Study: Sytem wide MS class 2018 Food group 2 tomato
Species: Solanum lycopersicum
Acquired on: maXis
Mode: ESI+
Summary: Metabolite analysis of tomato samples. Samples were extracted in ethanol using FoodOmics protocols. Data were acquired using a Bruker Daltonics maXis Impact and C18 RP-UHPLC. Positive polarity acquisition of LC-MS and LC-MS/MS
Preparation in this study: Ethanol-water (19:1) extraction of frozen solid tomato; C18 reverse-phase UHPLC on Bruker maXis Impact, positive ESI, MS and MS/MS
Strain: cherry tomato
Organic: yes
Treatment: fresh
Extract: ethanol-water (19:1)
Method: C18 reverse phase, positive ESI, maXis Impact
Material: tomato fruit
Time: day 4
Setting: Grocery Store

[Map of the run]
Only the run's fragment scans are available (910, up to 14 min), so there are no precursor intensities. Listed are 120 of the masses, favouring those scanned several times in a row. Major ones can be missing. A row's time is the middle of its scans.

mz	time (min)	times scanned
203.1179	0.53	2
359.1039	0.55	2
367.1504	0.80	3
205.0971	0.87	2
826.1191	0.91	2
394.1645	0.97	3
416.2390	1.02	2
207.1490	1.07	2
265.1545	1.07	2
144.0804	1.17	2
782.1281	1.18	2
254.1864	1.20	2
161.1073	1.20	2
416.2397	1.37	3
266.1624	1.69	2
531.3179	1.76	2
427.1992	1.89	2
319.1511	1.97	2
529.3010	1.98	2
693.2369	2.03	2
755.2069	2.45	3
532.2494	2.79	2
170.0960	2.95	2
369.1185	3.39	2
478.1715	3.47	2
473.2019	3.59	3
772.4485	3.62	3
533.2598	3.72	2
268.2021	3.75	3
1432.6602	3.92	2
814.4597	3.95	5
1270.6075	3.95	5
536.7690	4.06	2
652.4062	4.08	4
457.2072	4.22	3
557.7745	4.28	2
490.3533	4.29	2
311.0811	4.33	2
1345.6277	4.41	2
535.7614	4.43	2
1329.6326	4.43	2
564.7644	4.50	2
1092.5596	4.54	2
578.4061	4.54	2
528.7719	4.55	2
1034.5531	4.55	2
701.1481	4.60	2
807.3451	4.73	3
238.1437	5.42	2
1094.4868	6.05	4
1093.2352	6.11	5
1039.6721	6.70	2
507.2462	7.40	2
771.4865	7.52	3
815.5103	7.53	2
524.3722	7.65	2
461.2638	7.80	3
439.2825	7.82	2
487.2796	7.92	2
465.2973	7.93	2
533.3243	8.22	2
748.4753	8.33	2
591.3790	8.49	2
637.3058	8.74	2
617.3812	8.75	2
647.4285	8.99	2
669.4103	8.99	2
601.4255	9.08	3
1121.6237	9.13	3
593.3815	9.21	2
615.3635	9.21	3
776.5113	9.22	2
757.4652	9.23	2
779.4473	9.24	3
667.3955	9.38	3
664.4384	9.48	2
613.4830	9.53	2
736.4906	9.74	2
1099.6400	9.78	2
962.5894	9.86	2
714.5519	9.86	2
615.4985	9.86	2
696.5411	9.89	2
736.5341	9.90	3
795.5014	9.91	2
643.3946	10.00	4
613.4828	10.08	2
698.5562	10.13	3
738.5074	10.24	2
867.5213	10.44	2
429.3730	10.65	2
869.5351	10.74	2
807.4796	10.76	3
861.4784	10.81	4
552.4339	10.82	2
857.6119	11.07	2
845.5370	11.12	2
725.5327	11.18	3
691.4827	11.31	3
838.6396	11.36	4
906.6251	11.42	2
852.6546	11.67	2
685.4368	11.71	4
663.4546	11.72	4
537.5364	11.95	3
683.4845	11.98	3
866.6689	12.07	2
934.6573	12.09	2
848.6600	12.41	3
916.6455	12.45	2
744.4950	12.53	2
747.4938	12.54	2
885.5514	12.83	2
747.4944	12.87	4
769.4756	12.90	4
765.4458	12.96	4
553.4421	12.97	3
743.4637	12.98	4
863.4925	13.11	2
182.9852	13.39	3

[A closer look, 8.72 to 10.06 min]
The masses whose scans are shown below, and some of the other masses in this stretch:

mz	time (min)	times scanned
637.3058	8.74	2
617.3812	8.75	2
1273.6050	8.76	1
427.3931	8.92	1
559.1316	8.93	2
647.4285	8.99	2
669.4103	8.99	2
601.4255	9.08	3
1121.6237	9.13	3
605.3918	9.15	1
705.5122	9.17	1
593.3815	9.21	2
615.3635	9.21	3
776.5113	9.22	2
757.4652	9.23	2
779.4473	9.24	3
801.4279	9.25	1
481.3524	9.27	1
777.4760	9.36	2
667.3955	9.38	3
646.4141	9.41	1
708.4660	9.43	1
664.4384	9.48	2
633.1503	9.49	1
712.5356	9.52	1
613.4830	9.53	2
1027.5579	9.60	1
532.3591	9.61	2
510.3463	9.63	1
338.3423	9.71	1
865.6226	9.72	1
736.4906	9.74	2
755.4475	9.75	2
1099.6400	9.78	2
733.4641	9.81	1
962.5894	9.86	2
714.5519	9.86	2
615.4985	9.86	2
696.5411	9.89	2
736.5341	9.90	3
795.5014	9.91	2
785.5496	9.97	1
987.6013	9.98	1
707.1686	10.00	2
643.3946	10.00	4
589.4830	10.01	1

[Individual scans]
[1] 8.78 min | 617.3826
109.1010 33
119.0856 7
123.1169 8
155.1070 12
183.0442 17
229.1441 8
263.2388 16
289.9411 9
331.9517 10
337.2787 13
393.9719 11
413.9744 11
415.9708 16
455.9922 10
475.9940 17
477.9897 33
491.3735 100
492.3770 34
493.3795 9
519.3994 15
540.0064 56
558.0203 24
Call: Low-mass fragments fit 155.1070 C9H15O2+, 123.1169 C9H15+, 119.0856 C9H11+, 109.1010 C8H13+.

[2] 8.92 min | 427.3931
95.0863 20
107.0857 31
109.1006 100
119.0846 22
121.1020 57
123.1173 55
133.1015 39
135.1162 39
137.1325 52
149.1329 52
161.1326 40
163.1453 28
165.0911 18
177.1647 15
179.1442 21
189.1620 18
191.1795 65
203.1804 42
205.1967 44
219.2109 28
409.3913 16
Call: Ion C30H51O+, likely [M+H]+ of C30H50O; structure open. (p = 0.91). Likely class: Prenol lipids.
Possible structures for C30H50O [M+H]+ (probability):
Friedelin, CC1C(=O)CCC2C1(C)CCC1C2(C)CCC2(C)C3CC(C)(C)CCC3(C)CCC12C 0.48
Germanicol, CC1(C)C=C2C3CCC4C5(C)CCC(O)C(C)(C)C5CCC4(C)C3(C)CCC2(C)CC1 0.08
CC1C(=O)CCC2C1(C)CCC1(C)C3(C)CCC4(C)CCC(C)(C)CC4C3CCC21C 0.05
CC1CC(C)(C)CC2C1CCC1(C)C3CCC4(C)C(C)C(=O)CCC4C3(C)CCC21C 0.03
other 0.36
Fragment ions:
219.2109: C16H27+
191.1795: C14H23+
161.1326: C12H17+
149.1329: C11H17+
137.1325: C10H17+
135.1162: C10H15+
133.1015: C10H13+
123.1173: C9H15+
121.1020: C9H13+
119.0846: C9H11+
109.1006: C8H13+
107.0857: C8H11+
95.0863: C7H11+

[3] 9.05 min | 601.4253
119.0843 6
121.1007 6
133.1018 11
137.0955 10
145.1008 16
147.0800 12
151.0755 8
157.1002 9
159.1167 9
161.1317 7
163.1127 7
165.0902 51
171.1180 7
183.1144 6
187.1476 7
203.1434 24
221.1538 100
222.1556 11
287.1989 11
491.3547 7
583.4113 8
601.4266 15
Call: The ion is C40H57O4+. (p = 1.00). Likely class: Prenol lipids.
Fragment ions:
601.4266: C40H57O4+ (precursor)
221.1538: C14H21O2+
203.1434: C14H19O+
187.1476: C14H19+
165.0902: C10H13O2+
161.1317: C12H17+
159.1167: C12H15+
157.1002: C12H13+
151.0755: C9H11O2+
147.0800: C10H11O+
145.1008: C11H13+
137.0955: C9H13O+
133.1018: C10H13+
121.1007: C9H13+

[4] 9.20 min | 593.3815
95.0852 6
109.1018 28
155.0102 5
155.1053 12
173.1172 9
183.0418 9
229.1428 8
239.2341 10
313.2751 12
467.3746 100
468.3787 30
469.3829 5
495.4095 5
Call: Ion C30H58O9P+, likely [M+H]+ of C30H57O9P; structure open. (p = 0.83).
Possible structures for C30H57O9P [M+H]+ (probability):
CCCCCCCCCCCCCCCC(=O)OCC(COP(=O)(O)OCC)OC(=O)CCCCCCCC=O (in silico) 0.20
other 0.80
Fragment ions:
467.3746: C28H51O5+
229.1428: C12H21O4+
183.0418: C5H12O5P+
173.1172: C9H17O3+
155.0102: C3H8O5P+
109.1018: C8H13+
95.0852: C7H11+

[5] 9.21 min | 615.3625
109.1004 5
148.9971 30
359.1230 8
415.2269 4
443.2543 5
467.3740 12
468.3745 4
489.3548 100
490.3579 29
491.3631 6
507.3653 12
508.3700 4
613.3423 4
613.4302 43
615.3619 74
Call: Elutes with scan 4, and together they fit one molecule, C30H57O9P, as [M+H]+ there and [M+Na]+ here. So this ion is probably C30H57NaO9P+.
Possible structures for C30H57O9P [M+Na]+ (probability):
CCCCCCCCCCCCCCCC(=O)OCC(COP(=O)(O)OCC)OC(=O)CCCCCCCC=O (in silico) 0.20
other 0.80
Fragment ions:
615.3619: C30H57NaO9P+ (precursor)
507.3653: C28H52NaO6+
489.3548: C28H50NaO5+
467.3740: C28H51O5+
359.1230: C14H25NaO7P+
148.9971: C2H7NaO4P+
109.1004: C8H13+

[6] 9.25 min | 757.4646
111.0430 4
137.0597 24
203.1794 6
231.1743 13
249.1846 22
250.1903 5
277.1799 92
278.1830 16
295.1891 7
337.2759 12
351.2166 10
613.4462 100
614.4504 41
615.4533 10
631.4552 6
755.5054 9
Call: Tentative formulas, best first: C42H65N2O10+ 0.12.

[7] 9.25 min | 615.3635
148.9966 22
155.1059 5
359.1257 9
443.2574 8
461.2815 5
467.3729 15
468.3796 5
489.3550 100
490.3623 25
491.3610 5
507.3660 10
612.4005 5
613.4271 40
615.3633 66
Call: Comes out with scan 4, and together they fit one molecule, C30H57O9P, as [M+H]+ there and [M+Na]+ here. So this ion is probably C30H57NaO9P+.
Possible structures for C30H57O9P [M+Na]+ (probability):
CCCCCCCCCCCCCCCC(=O)OCC(COP(=O)(O)OCC)OC(=O)CCCCCCCC=O (in silico) 0.20
other 0.80
Fragment ions:
615.3633: C30H57NaO9P+ (precursor)
489.3550: C28H50NaO5+
467.3729: C28H51O5+
461.2815: C27H42O4P+
155.1059: C9H15O2+
148.9966: C2H7NaO4P+

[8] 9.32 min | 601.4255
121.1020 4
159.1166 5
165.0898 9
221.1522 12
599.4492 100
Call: Best ion formula, uncertain: C40H57O4+. Some main peaks are unassigned, so the spectrum may be mixed.

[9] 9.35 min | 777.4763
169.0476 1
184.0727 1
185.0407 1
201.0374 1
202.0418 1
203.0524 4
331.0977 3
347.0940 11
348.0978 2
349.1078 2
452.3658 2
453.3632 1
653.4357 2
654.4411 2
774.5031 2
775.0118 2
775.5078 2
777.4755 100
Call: Best ion formula, uncertain: C41H70NaO12+. A better scan would help confirm this. (p = 0.69).
Fragment ions:
777.4755: C41H70NaO12+ (precursor)
653.4357: C38H62NaO7+
452.3658: C31H48O2+•
349.1078: C21H17O5+
347.0940: C12H20NaO10+
203.0524: C6H12NaO6+
201.0374: C6H10NaO6+
169.0476: C6H10NaO4+

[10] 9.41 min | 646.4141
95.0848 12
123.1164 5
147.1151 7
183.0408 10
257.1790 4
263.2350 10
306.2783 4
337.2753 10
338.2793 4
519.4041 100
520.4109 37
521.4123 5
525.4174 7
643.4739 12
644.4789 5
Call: Low-mass fragments fit 123.1164 C9H15+, 95.0848 C7H11+.

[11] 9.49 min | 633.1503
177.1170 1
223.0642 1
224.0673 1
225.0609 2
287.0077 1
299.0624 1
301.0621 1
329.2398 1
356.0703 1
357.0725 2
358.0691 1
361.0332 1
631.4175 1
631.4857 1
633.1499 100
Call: Likely siloxane background ion. A better scan would help confirm this. (p = 0.93)

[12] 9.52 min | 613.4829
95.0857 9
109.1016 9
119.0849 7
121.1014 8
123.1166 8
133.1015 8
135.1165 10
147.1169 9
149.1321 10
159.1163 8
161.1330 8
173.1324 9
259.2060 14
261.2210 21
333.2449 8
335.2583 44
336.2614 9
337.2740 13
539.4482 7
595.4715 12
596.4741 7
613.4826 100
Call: The ion is C39H65O5+. (p = 1.00). Likely class: Glycerolipids.
Fragment ions:
613.4826: C39H65O5+ (precursor)
595.4715: C39H63O4+
337.2740: C21H37O3+
335.2583: C21H35O3+
261.2210: C18H29O+
259.2060: C18H27O+
173.1324: C13H17+
161.1330: C12H17+
159.1163: C12H15+
149.1321: C11H17+
147.1169: C11H15+
135.1165: C10H15+
133.1015: C10H13+
123.1166: C9H15+
121.1014: C9H13+
119.0849: C9H11+
109.1016: C8H13+
95.0857: C7H11+

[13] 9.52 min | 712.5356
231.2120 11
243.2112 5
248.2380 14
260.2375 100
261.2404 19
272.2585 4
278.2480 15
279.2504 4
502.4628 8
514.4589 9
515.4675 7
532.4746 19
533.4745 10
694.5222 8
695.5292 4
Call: A weak lead: HexCer 34:3;O3, C40H73NO9, [M+H]+. (p = 0.60).
Fragment ions:
694.5222: C40H72NO8+
515.4675: C31H63O5+
502.4628: C33H60NO2+
278.2480: C18H32NO+
272.2585: C16H34NO2+
260.2375: C18H30N+
248.2380: C17H30N+
243.2112: C18H27+

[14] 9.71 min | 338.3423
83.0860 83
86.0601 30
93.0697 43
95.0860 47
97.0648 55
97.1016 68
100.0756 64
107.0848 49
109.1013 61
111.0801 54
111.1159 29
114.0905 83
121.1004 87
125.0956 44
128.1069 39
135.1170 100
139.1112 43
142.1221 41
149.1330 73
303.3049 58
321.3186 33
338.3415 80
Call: C22H43NO, seen as [M+H]+: FA 22:1 amide. Double-bond position and branching are not determined. Class: fatty acid amide.
Fragment ions:
338.3415: C22H44NO+ (precursor)
303.3049: C22H39+
149.1330: C11H17+
142.1221: C8H16NO+
139.1112: C9H15O+
135.1170: C10H15+
128.1069: C7H14NO+
125.0956: C8H13O+
121.1004: C9H13+
114.0905: C6H12NO+
111.1159: C8H15+
111.0801: C7H11O+
109.1013: C8H13+
107.0848: C8H11+
100.0756: C5H10NO+
97.1016: C7H13+
97.0648: C6H9O+
95.0860: C7H11+
93.0697: C7H9+
86.0601: C4H8NO+
83.0860: C6H11+

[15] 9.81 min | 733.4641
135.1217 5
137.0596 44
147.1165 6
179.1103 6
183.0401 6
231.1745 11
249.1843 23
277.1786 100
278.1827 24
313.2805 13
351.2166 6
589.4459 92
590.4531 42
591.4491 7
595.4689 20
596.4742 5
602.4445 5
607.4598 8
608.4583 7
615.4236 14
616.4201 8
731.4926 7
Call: Low-mass fragments fit 147.1165 C11H15+. Tentative formulas, best first: C40H65N2O10+ 0.13.

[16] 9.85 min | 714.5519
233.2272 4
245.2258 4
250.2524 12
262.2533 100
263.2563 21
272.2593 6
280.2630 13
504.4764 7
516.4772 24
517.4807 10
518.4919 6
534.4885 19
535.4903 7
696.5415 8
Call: A weak lead: HexCer 34:2;O3, C40H75NO9, [M+H]+. (p = 0.53).
Fragment ions:
696.5415: C40H74NO8+
534.4885: C34H64NO3+
518.4919: C34H64NO2+
516.4772: C34H62NO2+
504.4764: C33H62NO2+
280.2630: C18H34NO+
272.2593: C16H34NO2+
262.2533: C18H32N+
250.2524: C17H32N+
245.2258: C18H29+

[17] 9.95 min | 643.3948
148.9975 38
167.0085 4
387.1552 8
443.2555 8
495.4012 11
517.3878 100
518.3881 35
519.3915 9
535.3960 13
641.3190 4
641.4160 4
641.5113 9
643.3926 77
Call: Best ion formula, uncertain: C32H61NaO9P+. (p = 0.62).
Fragment ions:
643.3926: C32H61NaO9P+ (precursor)
535.3960: C30H56NaO6+
517.3878: C30H54NaO5+
495.4012: C28H56NaO5+
443.2555: C23H40O6P+
387.1552: C16H29NaO7P+
167.0085: C2H9NaO5P+
148.9975: C2H7NaO4P+

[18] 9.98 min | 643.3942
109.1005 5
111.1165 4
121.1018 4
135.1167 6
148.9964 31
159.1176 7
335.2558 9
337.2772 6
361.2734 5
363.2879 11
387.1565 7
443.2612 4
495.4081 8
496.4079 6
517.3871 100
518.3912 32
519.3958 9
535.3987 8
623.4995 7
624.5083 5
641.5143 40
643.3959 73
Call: Low-mass fragments fit 135.1167 C10H15+, 109.1005 C8H13+.

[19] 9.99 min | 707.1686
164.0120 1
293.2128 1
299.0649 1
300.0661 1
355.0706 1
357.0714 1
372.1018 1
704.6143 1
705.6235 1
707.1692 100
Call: Likely siloxane background ion. A better scan would help confirm this. (p = 0.93)

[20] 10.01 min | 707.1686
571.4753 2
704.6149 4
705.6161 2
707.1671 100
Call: Likely siloxane background ion. A better scan would help confirm this. (p = 0.93)

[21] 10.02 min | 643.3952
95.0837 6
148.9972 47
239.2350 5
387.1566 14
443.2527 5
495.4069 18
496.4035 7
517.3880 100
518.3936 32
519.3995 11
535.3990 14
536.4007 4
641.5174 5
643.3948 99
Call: Best ion formula, uncertain: C32H61NaO9P+. (p = 0.62).
Fragment ions:
643.3948: C32H61NaO9P+ (precursor)
535.3990: C32H55O6+
517.3880: C30H54NaO5+
443.2527: C21H41NaO6P+
148.9972: C2H7NaO4P+

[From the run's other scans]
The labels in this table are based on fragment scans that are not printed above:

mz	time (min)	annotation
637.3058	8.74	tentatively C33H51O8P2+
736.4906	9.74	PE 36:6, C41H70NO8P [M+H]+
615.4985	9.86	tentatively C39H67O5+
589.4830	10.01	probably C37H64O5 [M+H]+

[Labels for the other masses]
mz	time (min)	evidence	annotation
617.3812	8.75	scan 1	unassigned
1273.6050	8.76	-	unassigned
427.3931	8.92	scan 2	probably C30H50O [M+H]+
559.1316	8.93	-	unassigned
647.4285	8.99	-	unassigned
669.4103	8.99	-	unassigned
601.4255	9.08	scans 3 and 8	C40H57O4+
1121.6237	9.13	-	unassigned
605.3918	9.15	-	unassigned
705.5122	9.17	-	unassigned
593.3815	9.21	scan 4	probably C30H57O9P [M+H]+
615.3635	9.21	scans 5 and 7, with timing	probably [M+Na]+ of the molecule that gives 593.3815 (C30H57O9P)
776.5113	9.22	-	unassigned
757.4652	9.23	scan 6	unassigned
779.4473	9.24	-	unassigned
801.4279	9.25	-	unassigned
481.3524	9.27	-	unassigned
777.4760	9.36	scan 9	tentatively C41H70NaO12+
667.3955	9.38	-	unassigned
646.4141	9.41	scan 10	unassigned
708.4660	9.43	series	likely an ethoxylated polymer, in a series 44.026 Da apart in neutral mass
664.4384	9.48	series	likely an ethoxylated polymer, in a series 44.026 Da apart in neutral mass
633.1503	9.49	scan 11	probably a siloxane background ion
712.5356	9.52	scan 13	tentatively HexCer 34:3;O3, C40H73NO9 [M+H]+
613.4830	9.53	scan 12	C39H65O5+
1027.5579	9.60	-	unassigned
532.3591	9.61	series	likely an ethoxylated polymer, in a series 44.026 Da apart in neutral mass
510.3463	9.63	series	likely an ethoxylated polymer, in a series 44.026 Da apart in neutral mass
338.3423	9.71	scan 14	putatively FA 22:1 amide, C22H43NO [M+H]+, usually a lab contaminant
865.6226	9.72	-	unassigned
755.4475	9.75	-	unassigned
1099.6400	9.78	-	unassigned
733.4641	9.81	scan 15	unassigned
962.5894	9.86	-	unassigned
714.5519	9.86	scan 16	tentatively HexCer 34:2;O3, C40H75NO9 [M+H]+
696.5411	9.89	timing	probably [M+H-H2O]+ of the molecule that gives 714.5519 (tentatively HexCer 34:2;O3)
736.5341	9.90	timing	probably [M+Na]+ of the molecule that gives 714.5519 (tentatively HexCer 34:2;O3)
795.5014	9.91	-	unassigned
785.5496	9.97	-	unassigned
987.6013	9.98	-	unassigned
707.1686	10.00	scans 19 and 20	probably a siloxane background ion
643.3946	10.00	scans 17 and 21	tentatively C32H61NaO9P+

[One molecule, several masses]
- At 9.21 min, 2 masses probably come from one molecule, C30H57O9P: 593.3815 [M+H]+ and 615.3635 [M+Na]+.
- At 9.86 min, 3 masses probably come from one molecule, tentatively HexCer 34:2;O3 (C40H75NO9): 714.5519 [M+H]+, 736.5341 [M+Na]+ and 696.5411 [M+H-H2O]+.